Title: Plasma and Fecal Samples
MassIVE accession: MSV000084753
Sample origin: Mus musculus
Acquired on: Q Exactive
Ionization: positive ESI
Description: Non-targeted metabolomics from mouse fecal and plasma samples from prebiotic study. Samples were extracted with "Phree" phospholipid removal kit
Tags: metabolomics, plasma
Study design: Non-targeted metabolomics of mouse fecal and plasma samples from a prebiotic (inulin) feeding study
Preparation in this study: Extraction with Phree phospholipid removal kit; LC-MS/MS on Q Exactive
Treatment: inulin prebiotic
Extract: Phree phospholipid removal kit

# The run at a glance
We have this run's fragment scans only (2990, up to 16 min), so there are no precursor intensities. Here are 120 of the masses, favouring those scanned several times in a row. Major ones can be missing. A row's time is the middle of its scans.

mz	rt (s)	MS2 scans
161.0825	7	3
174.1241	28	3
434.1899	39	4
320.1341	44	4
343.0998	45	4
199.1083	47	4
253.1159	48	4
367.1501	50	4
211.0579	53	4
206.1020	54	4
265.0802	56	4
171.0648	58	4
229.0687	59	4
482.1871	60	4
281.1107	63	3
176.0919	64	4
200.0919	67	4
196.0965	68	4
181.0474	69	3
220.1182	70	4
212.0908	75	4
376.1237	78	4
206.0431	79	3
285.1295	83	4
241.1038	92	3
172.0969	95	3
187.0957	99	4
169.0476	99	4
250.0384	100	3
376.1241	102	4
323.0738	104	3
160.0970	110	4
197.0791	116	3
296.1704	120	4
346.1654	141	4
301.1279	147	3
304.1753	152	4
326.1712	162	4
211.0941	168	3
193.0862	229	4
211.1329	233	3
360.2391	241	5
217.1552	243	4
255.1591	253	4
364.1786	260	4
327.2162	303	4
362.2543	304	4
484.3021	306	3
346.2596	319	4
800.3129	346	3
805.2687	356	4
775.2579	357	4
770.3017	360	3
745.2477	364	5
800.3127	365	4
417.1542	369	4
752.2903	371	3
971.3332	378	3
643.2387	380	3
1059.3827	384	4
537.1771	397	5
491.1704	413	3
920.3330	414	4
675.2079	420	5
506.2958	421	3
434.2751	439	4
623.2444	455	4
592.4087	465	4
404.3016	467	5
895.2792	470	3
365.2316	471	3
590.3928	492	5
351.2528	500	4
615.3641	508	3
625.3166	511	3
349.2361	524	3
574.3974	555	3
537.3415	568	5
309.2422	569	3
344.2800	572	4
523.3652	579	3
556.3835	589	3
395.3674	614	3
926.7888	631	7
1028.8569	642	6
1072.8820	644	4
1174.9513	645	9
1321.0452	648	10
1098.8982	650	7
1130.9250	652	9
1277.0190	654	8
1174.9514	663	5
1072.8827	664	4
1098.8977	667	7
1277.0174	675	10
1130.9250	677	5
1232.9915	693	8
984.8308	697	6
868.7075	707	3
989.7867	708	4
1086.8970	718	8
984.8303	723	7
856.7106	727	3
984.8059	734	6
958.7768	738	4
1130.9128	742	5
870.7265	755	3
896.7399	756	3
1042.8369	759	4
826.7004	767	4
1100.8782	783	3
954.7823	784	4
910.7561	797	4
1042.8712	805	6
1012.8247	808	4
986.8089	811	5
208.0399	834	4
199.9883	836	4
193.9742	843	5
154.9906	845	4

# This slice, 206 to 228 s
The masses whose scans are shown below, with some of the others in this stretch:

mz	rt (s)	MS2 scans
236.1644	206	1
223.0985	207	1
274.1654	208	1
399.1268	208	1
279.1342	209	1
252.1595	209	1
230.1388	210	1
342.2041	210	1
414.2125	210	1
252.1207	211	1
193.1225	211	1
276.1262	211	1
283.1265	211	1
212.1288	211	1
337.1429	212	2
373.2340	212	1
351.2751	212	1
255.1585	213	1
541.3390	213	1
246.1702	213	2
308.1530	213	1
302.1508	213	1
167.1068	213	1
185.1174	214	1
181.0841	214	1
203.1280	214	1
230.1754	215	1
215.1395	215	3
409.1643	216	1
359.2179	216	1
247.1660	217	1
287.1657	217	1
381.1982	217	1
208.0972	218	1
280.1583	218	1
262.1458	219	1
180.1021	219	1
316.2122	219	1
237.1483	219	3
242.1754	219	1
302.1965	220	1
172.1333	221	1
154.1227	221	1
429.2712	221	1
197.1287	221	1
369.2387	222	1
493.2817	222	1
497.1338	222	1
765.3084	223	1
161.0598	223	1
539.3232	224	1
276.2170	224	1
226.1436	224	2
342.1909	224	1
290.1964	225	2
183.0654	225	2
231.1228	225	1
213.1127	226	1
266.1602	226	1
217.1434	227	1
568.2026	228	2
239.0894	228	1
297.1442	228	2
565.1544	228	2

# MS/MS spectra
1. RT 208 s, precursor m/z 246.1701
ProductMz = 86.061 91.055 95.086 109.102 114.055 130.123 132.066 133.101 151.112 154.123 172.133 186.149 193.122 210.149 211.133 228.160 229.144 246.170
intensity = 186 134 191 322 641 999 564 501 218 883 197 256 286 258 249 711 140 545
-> The ion is C12H24NO4+. (p = 0.99).
Fragment ions: m/z 246.170 C12H24NO4+ (precursor) | m/z 229.144 C12H21O4+ (NH3 lost) | m/z 228.160 C12H22NO3+ (H2O lost) | m/z 211.133 C12H19O3+ (H2O + NH3 lost) | m/z 210.149 C12H20NO2+ (2 H2O lost) | m/z 193.122 C12H17O2+ (2 H2O + NH3 lost) | m/z 186.149 C10H20NO2+ (C2H4O2 lost) | m/z 172.133 C9H18NO2+ (C3H6O2 lost) | m/z 154.123 C9H16NO+ (C3H8O3 lost) | m/z 151.112 C10H15O+ | m/z 133.101 C10H13+ | m/z 132.066 C5H10NO3+ (C7H14O lost) | m/z 130.123 C7H16NO+ (C5H8O3 lost) | m/z 114.055 C5H8NO2+ (C7H16O2 lost) | m/z 109.102 C8H13+ (C4H11NO4 lost) | m/z 95.086 C7H11+ (C5H13NO4 lost) | m/z 91.055 C7H7+ | m/z 86.061 C4H8NO+ (C8H16O3 lost)

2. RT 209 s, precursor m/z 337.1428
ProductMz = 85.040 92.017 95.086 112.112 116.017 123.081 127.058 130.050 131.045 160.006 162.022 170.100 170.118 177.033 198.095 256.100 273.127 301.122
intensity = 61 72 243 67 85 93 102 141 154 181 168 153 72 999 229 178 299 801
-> Likely formula C13H24N2O6S ([M+H]+, ion C13H25N2O6S+). (p = 0.99). Likely class: Carboxylic acids and derivatives.
Fragment ions: m/z 301.122 C13H21N2O4S+ (2 H2O lost) | m/z 273.127 C12H21N2O3S+ (CH2O2 + H2O lost) | m/z 256.100 C12H18NO3S+ | m/z 198.095 C10H16NOS+ (C3H9NO5 lost) | m/z 170.118 C9H16NO2+ (C4H9NO4S lost) | m/z 170.100 C9H16NS+ (C4H9NO6 lost) | m/z 162.022 C5H8NO3S+ (C8H17NO3 lost) | m/z 160.006 C5H6NO3S+ (C8H19NO3 lost) | m/z 131.045 C4H7N2O3+ | m/z 130.050 C5H8NO3+ | m/z 127.058 C7H11S+ | m/z 123.081 C8H11O+ | m/z 116.017 C4H6NOS+ | m/z 112.112 C7H14N+ | m/z 95.086 C7H11+ | m/z 92.017 C2H6NOS+ | m/z 85.040 C3H5N2O+
Possible structures for C13H24N2O6S [M+H]+ (probability): CCCCCC(O)C(SCC(N)C(=O)NCC(=O)O)C(=O)O (in silico), p=0.13 | something else, p=0.87

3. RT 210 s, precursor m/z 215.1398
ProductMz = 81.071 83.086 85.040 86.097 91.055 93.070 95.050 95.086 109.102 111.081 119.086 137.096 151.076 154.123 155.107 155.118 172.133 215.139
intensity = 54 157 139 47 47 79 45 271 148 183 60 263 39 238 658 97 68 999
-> Tentative composition C10H19N2O3+. (p = 0.83).
Fragment ions: m/z 215.139 C10H19N2O3+ (precursor) | m/z 172.133 C9H18NO2+ (HNCO lost) | m/z 155.118 C8H15N2O+ (C2H4O2 lost) | m/z 155.107 C9H15O2+ (CH4N2O lost) | m/z 154.123 C9H16NO+ (CH3NO2 lost) | m/z 151.076 C9H11O2+ | m/z 137.096 C9H13O+ (CH6N2O2 lost) | m/z 119.086 C9H11+ | m/z 111.081 C7H11O+ (C3H8N2O2 lost) | m/z 109.102 C8H13+ (C2H6N2O3 lost) | m/z 95.086 C7H11+ (C3H8N2O3 lost) | m/z 95.050 C6H7O+ (C4H12N2O2 lost) | m/z 93.070 C7H9+ (C3H10N2O3 lost) | m/z 91.055 C7H7+ | m/z 86.097 C5H12N+ (C5H7NO3 lost) | m/z 85.040 C3H5N2O+ (C7H14O2 lost) | m/z 83.086 C6H11+ (C4H8N2O3 lost) | m/z 81.071 C6H9+ (C4H10N2O3 lost)

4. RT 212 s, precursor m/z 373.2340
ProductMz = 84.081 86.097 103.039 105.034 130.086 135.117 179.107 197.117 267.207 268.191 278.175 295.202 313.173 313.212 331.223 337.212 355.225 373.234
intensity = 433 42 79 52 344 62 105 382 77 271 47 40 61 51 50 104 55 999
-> Likely formula C18H32N2O6 ([M+H]+, ion C18H33N2O6+). (p = 0.96). Likely class: Carboxylic acids and derivatives.
Fragment ions: m/z 373.234 C18H33N2O6+ (precursor) | m/z 355.225 C18H31N2O5+ (H2O lost) | m/z 337.212 C18H29N2O4+ (2 H2O lost) | m/z 331.223 C16H31N2O5+ (C2H2O lost) | m/z 313.212 C16H29N2O4+ (C2H4O2 lost) | m/z 295.202 C16H27N2O3+ (C2H6O3 lost) | m/z 278.175 C16H24NO3+ | m/z 268.191 C15H26NO3+ (C3H7NO3 lost) | m/z 267.207 C15H27N2O2+ (C3H6O4 lost) | m/z 179.107 C11H15O2+ (C7H18N2O4 lost) | m/z 135.117 C10H15+ | m/z 130.086 C6H12NO2+ | m/z 105.034 C7H5O+ | m/z 103.039 C4H7O3+ | m/z 86.097 C5H12N+ | m/z 84.081 C5H10N+

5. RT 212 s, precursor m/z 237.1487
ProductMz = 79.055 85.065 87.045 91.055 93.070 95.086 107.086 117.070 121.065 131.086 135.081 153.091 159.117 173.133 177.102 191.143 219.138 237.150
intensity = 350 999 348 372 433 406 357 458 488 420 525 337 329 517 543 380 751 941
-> The ion is C14H21O3+. (p = 1.00).
Fragment ions: m/z 237.150 C14H21O3+ (precursor) | m/z 219.138 C14H19O2+ (H2O lost) | m/z 191.143 C13H19O+ (CH2O2 lost) | m/z 173.133 C13H17+ (CH2O2 + H2O lost) | m/z 159.117 C12H15+ (C2H6O3 lost) | m/z 153.091 C9H13O2+ (C5H8O lost) | m/z 135.081 C9H11O+ (C5H10O2 lost) | m/z 131.086 C10H11+ (C4H10O3 lost) | m/z 121.065 C8H9O+ (C6H12O2 lost) | m/z 117.070 C9H9+ (C5H12O3 lost) | m/z 107.086 C8H11+ (C6H10O3 lost) | m/z 95.086 C7H11+ (C7H10O3 lost) | m/z 93.070 C7H9+ (C7H12O3 lost) | m/z 91.055 C7H7+ (C7H14O3 lost) | m/z 87.045 C4H7O2+ (C10H14O lost) | m/z 85.065 C5H9O+ (C9H12O2 lost) | m/z 79.055 C6H7+ (C8H14O3 lost)

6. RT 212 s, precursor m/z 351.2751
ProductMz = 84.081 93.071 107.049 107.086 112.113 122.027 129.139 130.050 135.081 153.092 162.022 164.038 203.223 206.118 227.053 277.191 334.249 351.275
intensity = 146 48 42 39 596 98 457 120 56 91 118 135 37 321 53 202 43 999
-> Likely formula C19H34N4O2 ([M+H]+, ion C19H35N4O2+). (p = 0.73).
Fragment ions: m/z 351.275 C19H35N4O2+ (precursor) | m/z 334.249 C19H32N3O2+ (NH3 lost) | m/z 277.191 C16H25N2O2+ (C3H10N2 lost) | m/z 206.118 C12H16NO2+ (C7H19N3 lost) | m/z 203.223 C10H27N4+ (C9H8O2 lost) | m/z 153.092 C9H13O2+ (C10H22N4 lost) | m/z 135.081 C9H11O+ | m/z 129.139 C7H17N2+ | m/z 112.113 C7H14N+ | m/z 107.086 C8H11+ | m/z 107.049 C7H7O+ | m/z 93.071 C7H9+ | m/z 84.081 C5H10N+
Possible structures for C19H34N4O2 [M+H]+ (probability): NCCCNCCCCNCCCNC(=O)CCc1ccc(O)cc1, p=0.45 | NCCCNCCCCNCCCNC(=O)CCc1ccccc1O, p=0.06 | NCCCNCCCCNCCCNC(=O)CCc1cccc(O)c1, p=0.05 | something else, p=0.44

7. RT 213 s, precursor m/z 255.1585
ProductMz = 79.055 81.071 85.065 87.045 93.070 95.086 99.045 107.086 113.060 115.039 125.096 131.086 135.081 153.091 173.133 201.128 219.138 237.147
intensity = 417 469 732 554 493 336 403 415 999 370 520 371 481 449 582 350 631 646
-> Tentative composition C14H23O4+. (p = 0.82).
Fragment ions: m/z 219.138 C14H19O2+ (2 H2O lost) | m/z 201.128 C14H17O+ (3 H2O lost) | m/z 173.133 C13H17+ | m/z 153.091 C9H13O2+ (C5H10O2 lost) | m/z 135.081 C9H11O+ (C5H12O3 lost) | m/z 131.086 C10H11+ | m/z 125.096 C8H13O+ (C6H10O3 lost) | m/z 115.039 C5H7O3+ (C9H16O lost) | m/z 113.060 C6H9O2+ (C8H14O2 lost) | m/z 107.086 C8H11+ (C6H12O4 lost) | m/z 99.045 C5H7O2+ (C9H16O2 lost) | m/z 95.086 C7H11+ (C7H12O4 lost) | m/z 93.070 C7H9+ (C7H14O4 lost) | m/z 87.045 C4H7O2+ (C10H16O2 lost) | m/z 85.065 C5H9O+ (C9H14O3 lost) | m/z 81.071 C6H9+ (C8H14O4 lost) | m/z 79.055 C6H7+ (C8H16O4 lost)

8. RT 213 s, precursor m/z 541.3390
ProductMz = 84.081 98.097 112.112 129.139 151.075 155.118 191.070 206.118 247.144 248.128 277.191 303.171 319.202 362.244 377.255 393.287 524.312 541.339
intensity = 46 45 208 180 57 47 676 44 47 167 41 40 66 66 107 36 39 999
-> Likely formula C30H44N4O5 ([M+H]+, ion C30H45N4O5+). (p = 0.90).
Fragment ions: m/z 541.339 C30H45N4O5+ (precursor) | m/z 524.312 C30H42N3O5+ (NH3 lost) | m/z 393.287 C21H37N4O3+ (C9H8O2 lost) | m/z 377.255 C20H33N4O3+ (C10H12O2 lost) | m/z 362.244 C20H32N3O3+ (C10H13NO2 lost) | m/z 319.202 C18H27N2O3+ | m/z 303.171 C17H23N2O3+ | m/z 277.191 C16H25N2O2+ | m/z 248.128 C14H18NO3+ | m/z 247.144 C14H19N2O2+ | m/z 206.118 C12H16NO2+ | m/z 191.070 C11H11O3+ | m/z 155.118 C8H15N2O+ | m/z 151.075 C9H11O2+ | m/z 129.139 C7H17N2+ | m/z 112.112 C7H14N+ | m/z 98.097 C6H12N+ | m/z 84.081 C5H10N+

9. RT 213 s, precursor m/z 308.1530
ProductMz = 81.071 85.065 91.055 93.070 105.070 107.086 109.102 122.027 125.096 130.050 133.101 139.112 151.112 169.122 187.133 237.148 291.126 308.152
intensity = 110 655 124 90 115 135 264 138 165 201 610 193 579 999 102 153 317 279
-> Likely formula C13H25NO5S ([M+H]+, ion C13H26NO5S+). (p = 0.94). Likely class: Carboxylic acids and derivatives.
Fragment ions: m/z 308.152 C13H26NO5S+ (precursor) | m/z 291.126 C13H23O5S+ (NH3 lost) | m/z 187.133 C10H19O3+ (C3H7NO2S lost) | m/z 169.122 C10H17O2+ (C3H9NO3S lost) | m/z 151.112 C10H15O+ | m/z 139.112 C9H15O+ (C4H11NO4S lost) | m/z 133.101 C10H13+ | m/z 130.050 C5H8NO3+ (C8H18O2S lost) | m/z 125.096 C8H13O+ (C5H13NO4S lost) | m/z 122.027 C3H8NO2S+ (C10H18O3 lost) | m/z 109.102 C8H13+ (C5H13NO5S lost) | m/z 107.086 C8H11+ | m/z 105.070 C8H9+ | m/z 93.070 C7H9+ | m/z 91.055 C7H7+ | m/z 85.065 C5H9O+ | m/z 81.071 C6H9+

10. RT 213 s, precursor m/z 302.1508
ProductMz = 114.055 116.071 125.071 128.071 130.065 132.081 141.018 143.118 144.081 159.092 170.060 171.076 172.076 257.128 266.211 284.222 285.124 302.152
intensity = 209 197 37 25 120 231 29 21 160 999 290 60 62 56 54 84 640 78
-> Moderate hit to trp-pro, c1cccc2c(CC(N)C(=O)N3CCCC3C(=O)O)c[nH]c12; C16H19N3O3 as [M+H]+. The formula is firmer than the structure. Class: Organic acids and derivatives > Carboxylic acids and derivatives.
Fragment ions: m/z 302.152 C16H20N3O3+ (precursor) | m/z 285.124 C16H17N2O3+ (NH3 lost) | m/z 257.128 C15H17N2O2+ (CH3NO lost) | m/z 170.060 C11H8NO+ (C5H12N2O2 lost) | m/z 159.092 C10H11N2+ (C6H9NO3 lost) | m/z 144.081 C10H10N+ (C6H10N2O3 lost) | m/z 132.081 C9H10N+ (C7H10N2O3 lost)

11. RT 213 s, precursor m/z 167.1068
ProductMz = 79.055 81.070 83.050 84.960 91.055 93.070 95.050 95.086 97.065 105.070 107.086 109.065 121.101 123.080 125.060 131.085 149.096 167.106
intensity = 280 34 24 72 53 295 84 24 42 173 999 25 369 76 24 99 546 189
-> The ion is C10H15O2+. (p = 1.00).
Fragment ions: m/z 167.106 C10H15O2+ (precursor) | m/z 149.096 C10H13O+ (H2O lost) | m/z 131.085 C10H11+ (2 H2O lost) | m/z 123.080 C8H11O+ (C2H4O lost) | m/z 121.101 C9H13+ (CH2O2 lost) | m/z 107.086 C8H11+ (C2H4O2 lost) | m/z 105.070 C8H9+ (C2H6O2 lost) | m/z 97.065 C6H9O+ (C4H6O lost) | m/z 95.050 C6H7O+ (C4H8O lost) | m/z 93.070 C7H9+ (C3H6O2 lost) | m/z 91.055 C7H7+ (C3H8O2 lost) | m/z 79.055 C6H7+ (C4H8O2 lost)

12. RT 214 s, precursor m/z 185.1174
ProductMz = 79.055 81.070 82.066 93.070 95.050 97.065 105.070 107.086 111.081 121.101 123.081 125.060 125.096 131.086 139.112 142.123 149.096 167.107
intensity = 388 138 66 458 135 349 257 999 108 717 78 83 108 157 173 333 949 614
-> Likely formula C10H16O3 ([M+H]+, ion C10H17O3+). (p = 0.91).
Fragment ions: m/z 167.107 C10H15O2+ (H2O lost) | m/z 149.096 C10H13O+ (2 H2O lost) | m/z 139.112 C9H15O+ (CH2O2 lost) | m/z 131.086 C10H11+ (3 H2O lost) | m/z 125.096 C8H13O+ (C2H4O2 lost) | m/z 125.060 C7H9O2+ (C3H8O lost) | m/z 123.081 C8H11O+ (C2H6O2 lost) | m/z 121.101 C9H13+ (CH2O2 + H2O lost) | m/z 111.081 C7H11O+ (C3H6O2 lost) | m/z 107.086 C8H11+ (C2H6O3 lost) | m/z 105.070 C8H9+ | m/z 97.065 C6H9O+ (C4H8O2 lost) | m/z 95.050 C6H7O+ (C4H10O2 lost) | m/z 93.070 C7H9+ (C3H8O3 lost) | m/z 81.070 C6H9+ (C4H8O3 lost) | m/z 79.055 C6H7+ (C4H10O3 lost)
Possible structures for C10H16O3 [M+H]+ (probability): 3-isopropenyl-6-oxoheptanoic acid, C=C(C)C(CCC(C)=O)CC(=O)O, p=0.16 | CC(=O)CCCCC1CCC(=O)O1 (in silico), p=0.08 | something else, p=0.76

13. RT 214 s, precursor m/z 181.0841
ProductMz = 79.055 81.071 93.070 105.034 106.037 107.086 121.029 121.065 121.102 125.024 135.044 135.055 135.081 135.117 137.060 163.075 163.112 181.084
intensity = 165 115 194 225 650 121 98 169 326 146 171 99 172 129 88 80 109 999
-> Tentative composition C8H14NaO3+. The call may need more than this one scan.

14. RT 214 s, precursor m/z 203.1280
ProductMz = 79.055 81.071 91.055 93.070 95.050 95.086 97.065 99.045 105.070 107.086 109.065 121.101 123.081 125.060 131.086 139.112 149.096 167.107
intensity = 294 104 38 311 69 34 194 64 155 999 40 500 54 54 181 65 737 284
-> Likely formula C10H18O4 ([M+H]+, ion C10H19O4+). (p = 0.95).
Fragment ions: m/z 167.107 C10H15O2+ (2 H2O lost) | m/z 149.096 C10H13O+ (3 H2O lost) | m/z 139.112 C9H15O+ (CH2O2 + H2O lost) | m/z 131.086 C10H11+ | m/z 125.060 C7H9O2+ | m/z 123.081 C8H11O+ | m/z 121.101 C9H13+ | m/z 109.065 C7H9O+ | m/z 107.086 C8H11+ | m/z 105.070 C8H9+ | m/z 99.045 C5H7O2+ (C5H12O2 lost) | m/z 97.065 C6H9O+ (C4H10O3 lost) | m/z 95.050 C6H7O+ | m/z 93.070 C7H9+ | m/z 81.071 C6H9+ (C4H10O4 lost) | m/z 79.055 C6H7+

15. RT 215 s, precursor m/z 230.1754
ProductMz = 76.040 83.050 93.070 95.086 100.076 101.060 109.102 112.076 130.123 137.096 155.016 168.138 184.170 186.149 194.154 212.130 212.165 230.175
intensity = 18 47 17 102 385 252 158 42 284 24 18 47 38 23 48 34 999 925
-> The ion is C12H24NO3+. (p = 1.00).
Fragment ions: m/z 230.175 C12H24NO3+ (precursor) | m/z 212.165 C12H22NO2+ (H2O lost) | m/z 194.154 C12H20NO+ (2 H2O lost) | m/z 168.138 C10H18NO+ (C2H6O2 lost) | m/z 130.123 C7H16NO+ (C5H8O2 lost) | m/z 112.076 C6H10NO+ (C6H14O2 lost) | m/z 109.102 C8H13+ (C4H11NO3 lost) | m/z 101.060 C5H9O2+ (C7H15NO lost) | m/z 100.076 C5H10NO+ (C7H14O2 lost) | m/z 95.086 C7H11+ (C5H13NO3 lost) | m/z 83.050 C5H7O+ (C7H17NO2 lost)

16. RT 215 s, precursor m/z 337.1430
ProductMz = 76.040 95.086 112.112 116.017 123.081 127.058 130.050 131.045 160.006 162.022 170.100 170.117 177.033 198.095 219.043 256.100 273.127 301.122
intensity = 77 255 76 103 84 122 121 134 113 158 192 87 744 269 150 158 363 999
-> Likely formula C13H24N2O6S ([M+H]+, ion C13H25N2O6S+). (p = 0.99). Likely class: Carboxylic acids and derivatives.
Fragment ions: m/z 301.122 C13H21N2O4S+ (2 H2O lost) | m/z 273.127 C12H21N2O3S+ (CH2O2 + H2O lost) | m/z 256.100 C12H18NO3S+ | m/z 219.043 C7H11N2O4S+ (C6H14O2 lost) | m/z 198.095 C10H16NOS+ (C3H9NO5 lost) | m/z 170.117 C9H16NO2+ (C4H9NO4S lost) | m/z 170.100 C9H16NS+ (C4H9NO6 lost) | m/z 162.022 C5H8NO3S+ (C8H17NO3 lost) | m/z 160.006 C5H6NO3S+ (C8H19NO3 lost) | m/z 131.045 C4H7N2O3+ | m/z 130.050 C5H8NO3+ | m/z 127.058 C7H11S+ | m/z 123.081 C8H11O+ | m/z 116.017 C4H6NOS+ | m/z 112.112 C7H14N+ | m/z 95.086 C7H11+ | m/z 76.040 C2H6NO2+
Possible structures for C13H24N2O6S [M+H]+ (probability): CCCCCC(O)C(SCC(N)C(=O)NCC(=O)O)C(=O)O (in silico), p=0.13 | something else, p=0.87

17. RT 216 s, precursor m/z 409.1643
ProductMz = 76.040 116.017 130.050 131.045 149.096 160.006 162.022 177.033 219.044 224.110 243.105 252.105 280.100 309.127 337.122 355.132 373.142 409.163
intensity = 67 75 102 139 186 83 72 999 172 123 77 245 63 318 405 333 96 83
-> Neutral losses: 3 H2O to 355.132. Candidate ion formulas, none certain: C16H29N2O8S+ 0.77. The first would be C16H28N2O8S as [M+H]+. Under C16H29N2O8S+: assigned ions: 373.142 C16H25N2O6S+, 355.132 C16H23N2O5S+, 337.122 C16H21N2O4S+, 309.127 C15H21N2O3S+, 280.100 C14H18NO3S+, 252.105 C13H18NO2S+, 243.105 C12H19O3S+, 224.110 C12H18NOS+, 219.044 C7H11N2O4S+, 162.022 C5H8NO3S+, 160.006 C5H6NO3S+, 149.096 C10H13O+, 131.045 C4H7N2O3+, 130.050 C5H8NO3+, 116.017 C4H6NOS+, 76.040 C2H6NO2+.

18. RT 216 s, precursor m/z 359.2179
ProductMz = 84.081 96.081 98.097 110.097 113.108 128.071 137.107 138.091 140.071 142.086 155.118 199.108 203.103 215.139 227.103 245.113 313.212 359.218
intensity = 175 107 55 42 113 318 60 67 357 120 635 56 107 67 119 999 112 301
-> Likely formula C17H30N2O6 ([M+H]+, ion C17H31N2O6+). (p = 0.95). Likely class: Carboxylic acids and derivatives.
Fragment ions: m/z 359.218 C17H31N2O6+ (precursor) | m/z 313.212 C16H29N2O4+ (CH2O2 lost) | m/z 245.113 C10H17N2O5+ (C7H14O lost) | m/z 227.103 C10H15N2O4+ (C7H16O2 lost) | m/z 215.139 C10H19N2O3+ (C7H12O3 lost) | m/z 203.103 C8H15N2O4+ (C9H16O2 lost) | m/z 199.108 C9H15N2O3+ (C8H16O3 lost) | m/z 155.118 C8H15N2O+ | m/z 142.086 C7H12NO2+ | m/z 140.071 C7H10NO2+ | m/z 138.091 C8H12NO+ | m/z 137.107 C8H13N2+ | m/z 128.071 C6H10NO2+ | m/z 113.108 C6H13N2+ | m/z 110.097 C7H12N+ | m/z 98.097 C6H12N+ | m/z 96.081 C6H10N+ | m/z 84.081 C5H10N+

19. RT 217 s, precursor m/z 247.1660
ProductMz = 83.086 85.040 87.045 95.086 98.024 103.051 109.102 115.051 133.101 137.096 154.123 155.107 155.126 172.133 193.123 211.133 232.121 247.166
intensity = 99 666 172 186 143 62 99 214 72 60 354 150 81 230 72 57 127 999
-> Neutral losses: C2H5NO2 to 172.133. By mass alone: 155.107 C9H15O2+, 154.123 C9H16NO+, 137.096 C9H13O+, 115.051 C4H7N2O2+, 109.102 C8H13+, 103.051 C3H7N2O2+, 95.086 C7H11+, 87.045 C4H7O2+, 85.040 C3H5N2O+, 83.086 C6H11+. Candidate ion formulas, none certain: C11H23N2O4+ 0.11.

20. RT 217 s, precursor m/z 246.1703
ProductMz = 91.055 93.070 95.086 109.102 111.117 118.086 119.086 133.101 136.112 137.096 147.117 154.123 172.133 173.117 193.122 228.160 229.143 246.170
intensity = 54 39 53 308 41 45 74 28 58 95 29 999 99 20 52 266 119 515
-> The ion is C12H24NO4+. (p = 1.00).
Fragment ions: m/z 246.170 C12H24NO4+ (precursor) | m/z 229.143 C12H21O4+ (NH3 lost) | m/z 228.160 C12H22NO3+ (H2O lost) | m/z 193.122 C12H17O2+ (2 H2O + NH3 lost) | m/z 172.133 C9H18NO2+ (C3H6O2 lost) | m/z 154.123 C9H16NO+ (C3H8O3 lost) | m/z 137.096 C9H13O+ | m/z 136.112 C9H14N+ | m/z 119.086 C9H11+ | m/z 118.086 C5H12NO2+ (C7H12O2 lost) | m/z 111.117 C8H15+ (C4H9NO4 lost) | m/z 109.102 C8H13+ (C4H11NO4 lost) | m/z 95.086 C7H11+ (C5H13NO4 lost) | m/z 91.055 C7H7+

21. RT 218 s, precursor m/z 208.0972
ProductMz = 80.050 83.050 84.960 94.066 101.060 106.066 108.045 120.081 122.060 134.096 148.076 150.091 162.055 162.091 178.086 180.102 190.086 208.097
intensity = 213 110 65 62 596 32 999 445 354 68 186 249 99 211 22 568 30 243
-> The ion is C11H14NO3+. (p = 0.99).
Fragment ions: m/z 208.097 C11H14NO3+ (precursor) | m/z 180.102 C10H14NO2+ (CO lost) | m/z 162.091 C10H12NO+ (CH2O2 lost) | m/z 162.055 C9H8NO2+ (C2H6O lost) | m/z 150.091 C9H12NO+ (C2H2O2 lost) | m/z 148.076 C9H10NO+ (C2H4O2 lost) | m/z 134.096 C9H12N+ (C2H2O3 lost) | m/z 122.060 C7H8NO+ (C4H6O2 lost) | m/z 120.081 C8H10N+ (C3H4O3 lost) | m/z 108.045 C6H6NO+ (C5H8O2 lost) | m/z 101.060 C5H9O2+ (C6H5NO lost) | m/z 94.066 C6H8N+ (C5H6O3 lost) | m/z 83.050 C5H7O+ (C6H7NO2 lost) | m/z 80.050 C5H6N+ (C6H8O3 lost)

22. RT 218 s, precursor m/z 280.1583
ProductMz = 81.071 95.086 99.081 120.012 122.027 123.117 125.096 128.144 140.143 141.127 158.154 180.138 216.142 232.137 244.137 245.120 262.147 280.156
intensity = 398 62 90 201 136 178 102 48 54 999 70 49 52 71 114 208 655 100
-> Tentatively S-(1,4-dihydroxynonan-3-yl)-cysteine, CCCCCC(O)C(CCO)SCC(N)C(=O)O (C12H25NO4S, [M+H]+). (p = 0.57). Likely class: Carboxylic acids and derivatives.
Fragment ions: m/z 280.156 C12H26NO4S+ (precursor) | m/z 262.147 C12H24NO3S+ (H2O lost) | m/z 245.120 C12H21O3S+ (H2O + NH3 lost) | m/z 244.137 C12H22NO2S+ (2 H2O lost) | m/z 232.137 C11H22NO2S+ (CH4O2 lost) | m/z 216.142 C11H22NOS+ (CH2O2 + H2O lost) | m/z 180.138 C11H18NO+ | m/z 158.154 C9H20NO+ (C3H6O3S lost) | m/z 141.127 C9H17O+ (C3H9NO3S lost) | m/z 140.143 C9H18N+ (C3H8O4S lost) | m/z 128.144 C8H18N+ (C4H8O4S lost) | m/z 125.096 C8H13O+ | m/z 123.117 C9H15+ | m/z 122.027 C3H8NO2S+ (C9H18O2 lost) | m/z 120.012 C3H6NO2S+ (C9H20O2 lost) | m/z 99.081 C6H11O+ (C6H15NO3S lost) | m/z 95.086 C7H11+ | m/z 81.071 C6H9+
Possible structures for C12H25NO4S [M+H]+ (probability): S-(1,4-dihydroxynonan-3-yl)-cysteine, CCCCCC(O)C(CCO)SCC(N)C(=O)O, p=0.57 | something else, p=0.43

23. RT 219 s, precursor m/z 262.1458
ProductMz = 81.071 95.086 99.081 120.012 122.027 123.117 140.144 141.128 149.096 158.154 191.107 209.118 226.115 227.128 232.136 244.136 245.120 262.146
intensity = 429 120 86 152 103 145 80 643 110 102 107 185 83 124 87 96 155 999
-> Neutral losses: NH3 to 245.120, H2O to 244.136, CH2O to 232.136. By mass alone: 158.154 C9H20NO+, 149.096 C10H13O+, 141.128 C9H17O+, 140.144 C9H18N+, 123.117 C9H15+, 99.081 C6H11O+, 95.086 C7H11+, 81.071 C6H9+.

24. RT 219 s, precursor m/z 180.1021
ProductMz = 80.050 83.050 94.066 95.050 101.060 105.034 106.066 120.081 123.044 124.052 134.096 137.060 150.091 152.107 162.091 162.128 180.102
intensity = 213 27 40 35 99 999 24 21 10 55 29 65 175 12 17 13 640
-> The ion is C10H14NO2+. (p = 1.00).
Fragment ions: m/z 180.102 C10H14NO2+ (precursor) | m/z 150.091 C9H12NO+ (CH2O lost) | m/z 137.060 C8H9O2+ (C2H5N lost) | m/z 105.034 C7H5O+ (C3H9NO lost) | m/z 101.060 C5H9O2+ (C5H5N lost) | m/z 94.066 C6H8N+ (C4H6O2 lost) | m/z 80.050 C5H6N+ (C5H8O2 lost)

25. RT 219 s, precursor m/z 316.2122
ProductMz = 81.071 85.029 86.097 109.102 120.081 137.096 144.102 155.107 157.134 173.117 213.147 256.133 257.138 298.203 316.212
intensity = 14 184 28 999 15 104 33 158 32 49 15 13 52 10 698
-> The ion is C16H30NO5+. (p = 1.00). Likely class: Fatty Acyls.
Fragment ions: m/z 316.212 C16H30NO5+ (precursor) | m/z 257.138 C13H21O5+ (C3H9N lost) | m/z 173.117 C9H17O3+ (C7H13NO2 lost) | m/z 155.107 C9H15O2+ (C7H15NO3 lost) | m/z 137.096 C9H13O+ (C7H17NO4 lost) | m/z 109.102 C8H13+ | m/z 85.029 C4H5O2+

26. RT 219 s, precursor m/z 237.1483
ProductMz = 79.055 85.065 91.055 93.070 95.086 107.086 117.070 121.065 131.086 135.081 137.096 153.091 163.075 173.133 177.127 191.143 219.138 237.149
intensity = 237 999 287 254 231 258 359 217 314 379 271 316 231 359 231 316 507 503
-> The ion is C14H21O3+. (p = 1.00).
Fragment ions: m/z 237.149 C14H21O3+ (precursor) | m/z 219.138 C14H19O2+ (H2O lost) | m/z 191.143 C13H19O+ (CH2O2 lost) | m/z 177.127 C12H17O+ (C2H4O2 lost) | m/z 173.133 C13H17+ (CH2O2 + H2O lost) | m/z 163.075 C10H11O2+ (C4H10O lost) | m/z 153.091 C9H13O2+ (C5H8O lost) | m/z 137.096 C9H13O+ (C5H8O2 lost) | m/z 135.081 C9H11O+ (C5H10O2 lost) | m/z 131.086 C10H11+ (C4H10O3 lost) | m/z 121.065 C8H9O+ (C6H12O2 lost) | m/z 117.070 C9H9+ (C5H12O3 lost) | m/z 107.086 C8H11+ (C6H10O3 lost) | m/z 95.086 C7H11+ (C7H10O3 lost) | m/z 93.070 C7H9+ (C7H12O3 lost) | m/z 91.055 C7H7+ (C7H14O3 lost) | m/z 85.065 C5H9O+ (C9H12O2 lost) | m/z 79.055 C6H7+ (C8H14O3 lost)

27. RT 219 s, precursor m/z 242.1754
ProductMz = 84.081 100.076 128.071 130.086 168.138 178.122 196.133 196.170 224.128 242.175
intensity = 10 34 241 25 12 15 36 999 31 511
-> Likely formula C13H23NO3 ([M+H]+, ion C13H24NO3+). (p = 0.97). Likely class: Carboxylic acids and derivatives.
Fragment ions: m/z 242.175 C13H24NO3+ (precursor) | m/z 196.170 C12H22NO+ (CH2O2 lost) | m/z 128.071 C6H10NO2+ (C7H14O lost)

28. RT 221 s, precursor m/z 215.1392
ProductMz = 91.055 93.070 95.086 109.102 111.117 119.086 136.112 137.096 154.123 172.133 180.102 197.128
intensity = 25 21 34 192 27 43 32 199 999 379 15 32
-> The ion is C10H19N2O3+. (p = 1.00).
Fragment ions: m/z 172.133 C9H18NO2+ (HNCO lost) | m/z 154.123 C9H16NO+ (CH3NO2 lost) | m/z 137.096 C9H13O+ (CH6N2O2 lost) | m/z 119.086 C9H11+ | m/z 109.102 C8H13+ (C2H6N2O3 lost)

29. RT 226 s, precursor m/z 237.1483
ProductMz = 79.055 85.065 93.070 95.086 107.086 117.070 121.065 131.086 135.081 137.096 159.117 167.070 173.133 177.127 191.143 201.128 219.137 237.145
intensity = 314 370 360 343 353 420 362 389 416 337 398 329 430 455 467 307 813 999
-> Neutral losses: H2O to 219.137, CH2O2 to 191.143, C2H4O2 to 177.127, CH2O2 + H2O to 173.133. By mass alone: 173.133 C13H17+, 159.117 C12H15+, 137.096 C9H13O+, 135.081 C9H11O+, 131.086 C10H11+, 121.065 C8H9O+, 117.070 C9H9+, 107.086 C8H11+, 95.086 C7H11+, 93.070 C7H9+, 85.065 C5H9O+, 79.055 C6H7+.

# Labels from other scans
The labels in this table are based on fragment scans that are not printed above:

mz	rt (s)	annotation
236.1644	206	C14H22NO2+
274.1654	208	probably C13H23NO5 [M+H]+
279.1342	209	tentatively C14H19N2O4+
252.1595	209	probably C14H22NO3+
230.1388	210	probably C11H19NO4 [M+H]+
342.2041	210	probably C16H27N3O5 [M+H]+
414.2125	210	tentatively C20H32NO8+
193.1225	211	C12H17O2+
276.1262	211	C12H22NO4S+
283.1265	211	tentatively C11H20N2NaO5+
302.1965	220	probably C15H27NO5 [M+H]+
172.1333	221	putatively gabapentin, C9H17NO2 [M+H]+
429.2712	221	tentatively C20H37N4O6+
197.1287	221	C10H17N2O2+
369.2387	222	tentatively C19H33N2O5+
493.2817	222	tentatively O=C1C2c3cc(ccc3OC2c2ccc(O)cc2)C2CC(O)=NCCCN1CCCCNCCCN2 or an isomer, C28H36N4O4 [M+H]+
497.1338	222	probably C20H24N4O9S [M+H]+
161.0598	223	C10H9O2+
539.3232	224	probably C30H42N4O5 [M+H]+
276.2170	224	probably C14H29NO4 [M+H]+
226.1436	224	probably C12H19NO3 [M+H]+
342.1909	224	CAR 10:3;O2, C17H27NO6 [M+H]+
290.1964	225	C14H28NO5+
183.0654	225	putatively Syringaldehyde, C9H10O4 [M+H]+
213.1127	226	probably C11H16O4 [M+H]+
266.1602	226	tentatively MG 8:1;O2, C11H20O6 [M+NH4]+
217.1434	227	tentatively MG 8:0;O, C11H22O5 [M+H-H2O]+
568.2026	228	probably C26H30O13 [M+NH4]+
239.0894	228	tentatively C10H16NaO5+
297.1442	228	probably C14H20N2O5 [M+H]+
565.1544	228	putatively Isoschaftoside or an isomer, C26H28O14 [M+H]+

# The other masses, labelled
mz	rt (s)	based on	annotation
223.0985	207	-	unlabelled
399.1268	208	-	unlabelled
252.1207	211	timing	probably [M+Na]+ of the molecule that gives 230.1388 (C11H19NO4)
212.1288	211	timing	probably [M+H-H2O]+ of the molecule that gives 230.1388 (C11H19NO4)
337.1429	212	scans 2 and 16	probably C13H24N2O6S [M+H]+
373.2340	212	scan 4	probably C18H32N2O6 [M+H]+
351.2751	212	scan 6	probably C19H34N4O2 [M+H]+
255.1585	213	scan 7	tentatively C14H23O4+
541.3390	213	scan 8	probably C30H44N4O5 [M+H]+
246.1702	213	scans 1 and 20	C12H24NO4+
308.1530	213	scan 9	probably C13H25NO5S [M+H]+
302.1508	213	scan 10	tentatively trp-pro or an isomer, C16H19N3O3 [M+H]+
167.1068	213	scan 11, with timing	probably [M+H-2H2O]+ of the molecule that gives 203.1280 (C10H18O4)
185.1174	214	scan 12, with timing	probably [M+H-H2O]+ of the molecule that gives 203.1280 (C10H18O4)
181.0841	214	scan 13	tentatively C8H14NaO3+
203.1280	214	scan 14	probably C10H18O4 [M+H]+
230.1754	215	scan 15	C12H24NO3+
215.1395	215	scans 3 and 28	tentatively C10H19N2O3+
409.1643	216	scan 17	unlabelled
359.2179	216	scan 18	probably C17H30N2O6 [M+H]+
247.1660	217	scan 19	unlabelled
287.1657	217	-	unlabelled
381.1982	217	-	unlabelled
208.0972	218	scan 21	C11H14NO3+
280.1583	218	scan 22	tentatively S-(1,4-dihydroxynonan-3-yl)-cysteine, C12H25NO4S [M+H]+
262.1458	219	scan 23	unlabelled
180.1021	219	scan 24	C10H14NO2+
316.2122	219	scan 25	C16H30NO5+
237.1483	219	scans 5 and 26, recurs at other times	C14H21O3+ (perhaps background, or a peak's tail)
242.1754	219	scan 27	probably C13H23NO3 [M+H]+
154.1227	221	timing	probably [M+H-H2O]+ of the molecule that gives 172.1333 (putatively gabapentin)
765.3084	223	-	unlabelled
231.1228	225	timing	probably [M+H-H2O]+ of the molecule that gives 266.1602 (tentatively MG 8:1;O2)

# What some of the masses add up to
- At 210 s, 3 masses probably come from one molecule, C11H19NO4: 230.1388 [M+H]+, 252.1207 [M+Na]+ and 212.1288 [M+H-H2O]+.
- At 214 s, 3 masses probably come from one molecule, C10H18O4: 203.1280 [M+H]+, 185.1174 [M+H-H2O]+ and 167.1068 [M+H-2H2O]+.
- At 221 s, 2 masses probably come from one molecule, putatively gabapentin (C9H17NO2): 172.1333 [M+H]+ and 154.1227 [M+H-H2O]+.
- At 226 s, 2 masses probably come from one molecule, tentatively MG 8:1;O2 (C11H20O6): 266.1602 [M+NH4]+ and 231.1228 [M+H-H2O]+.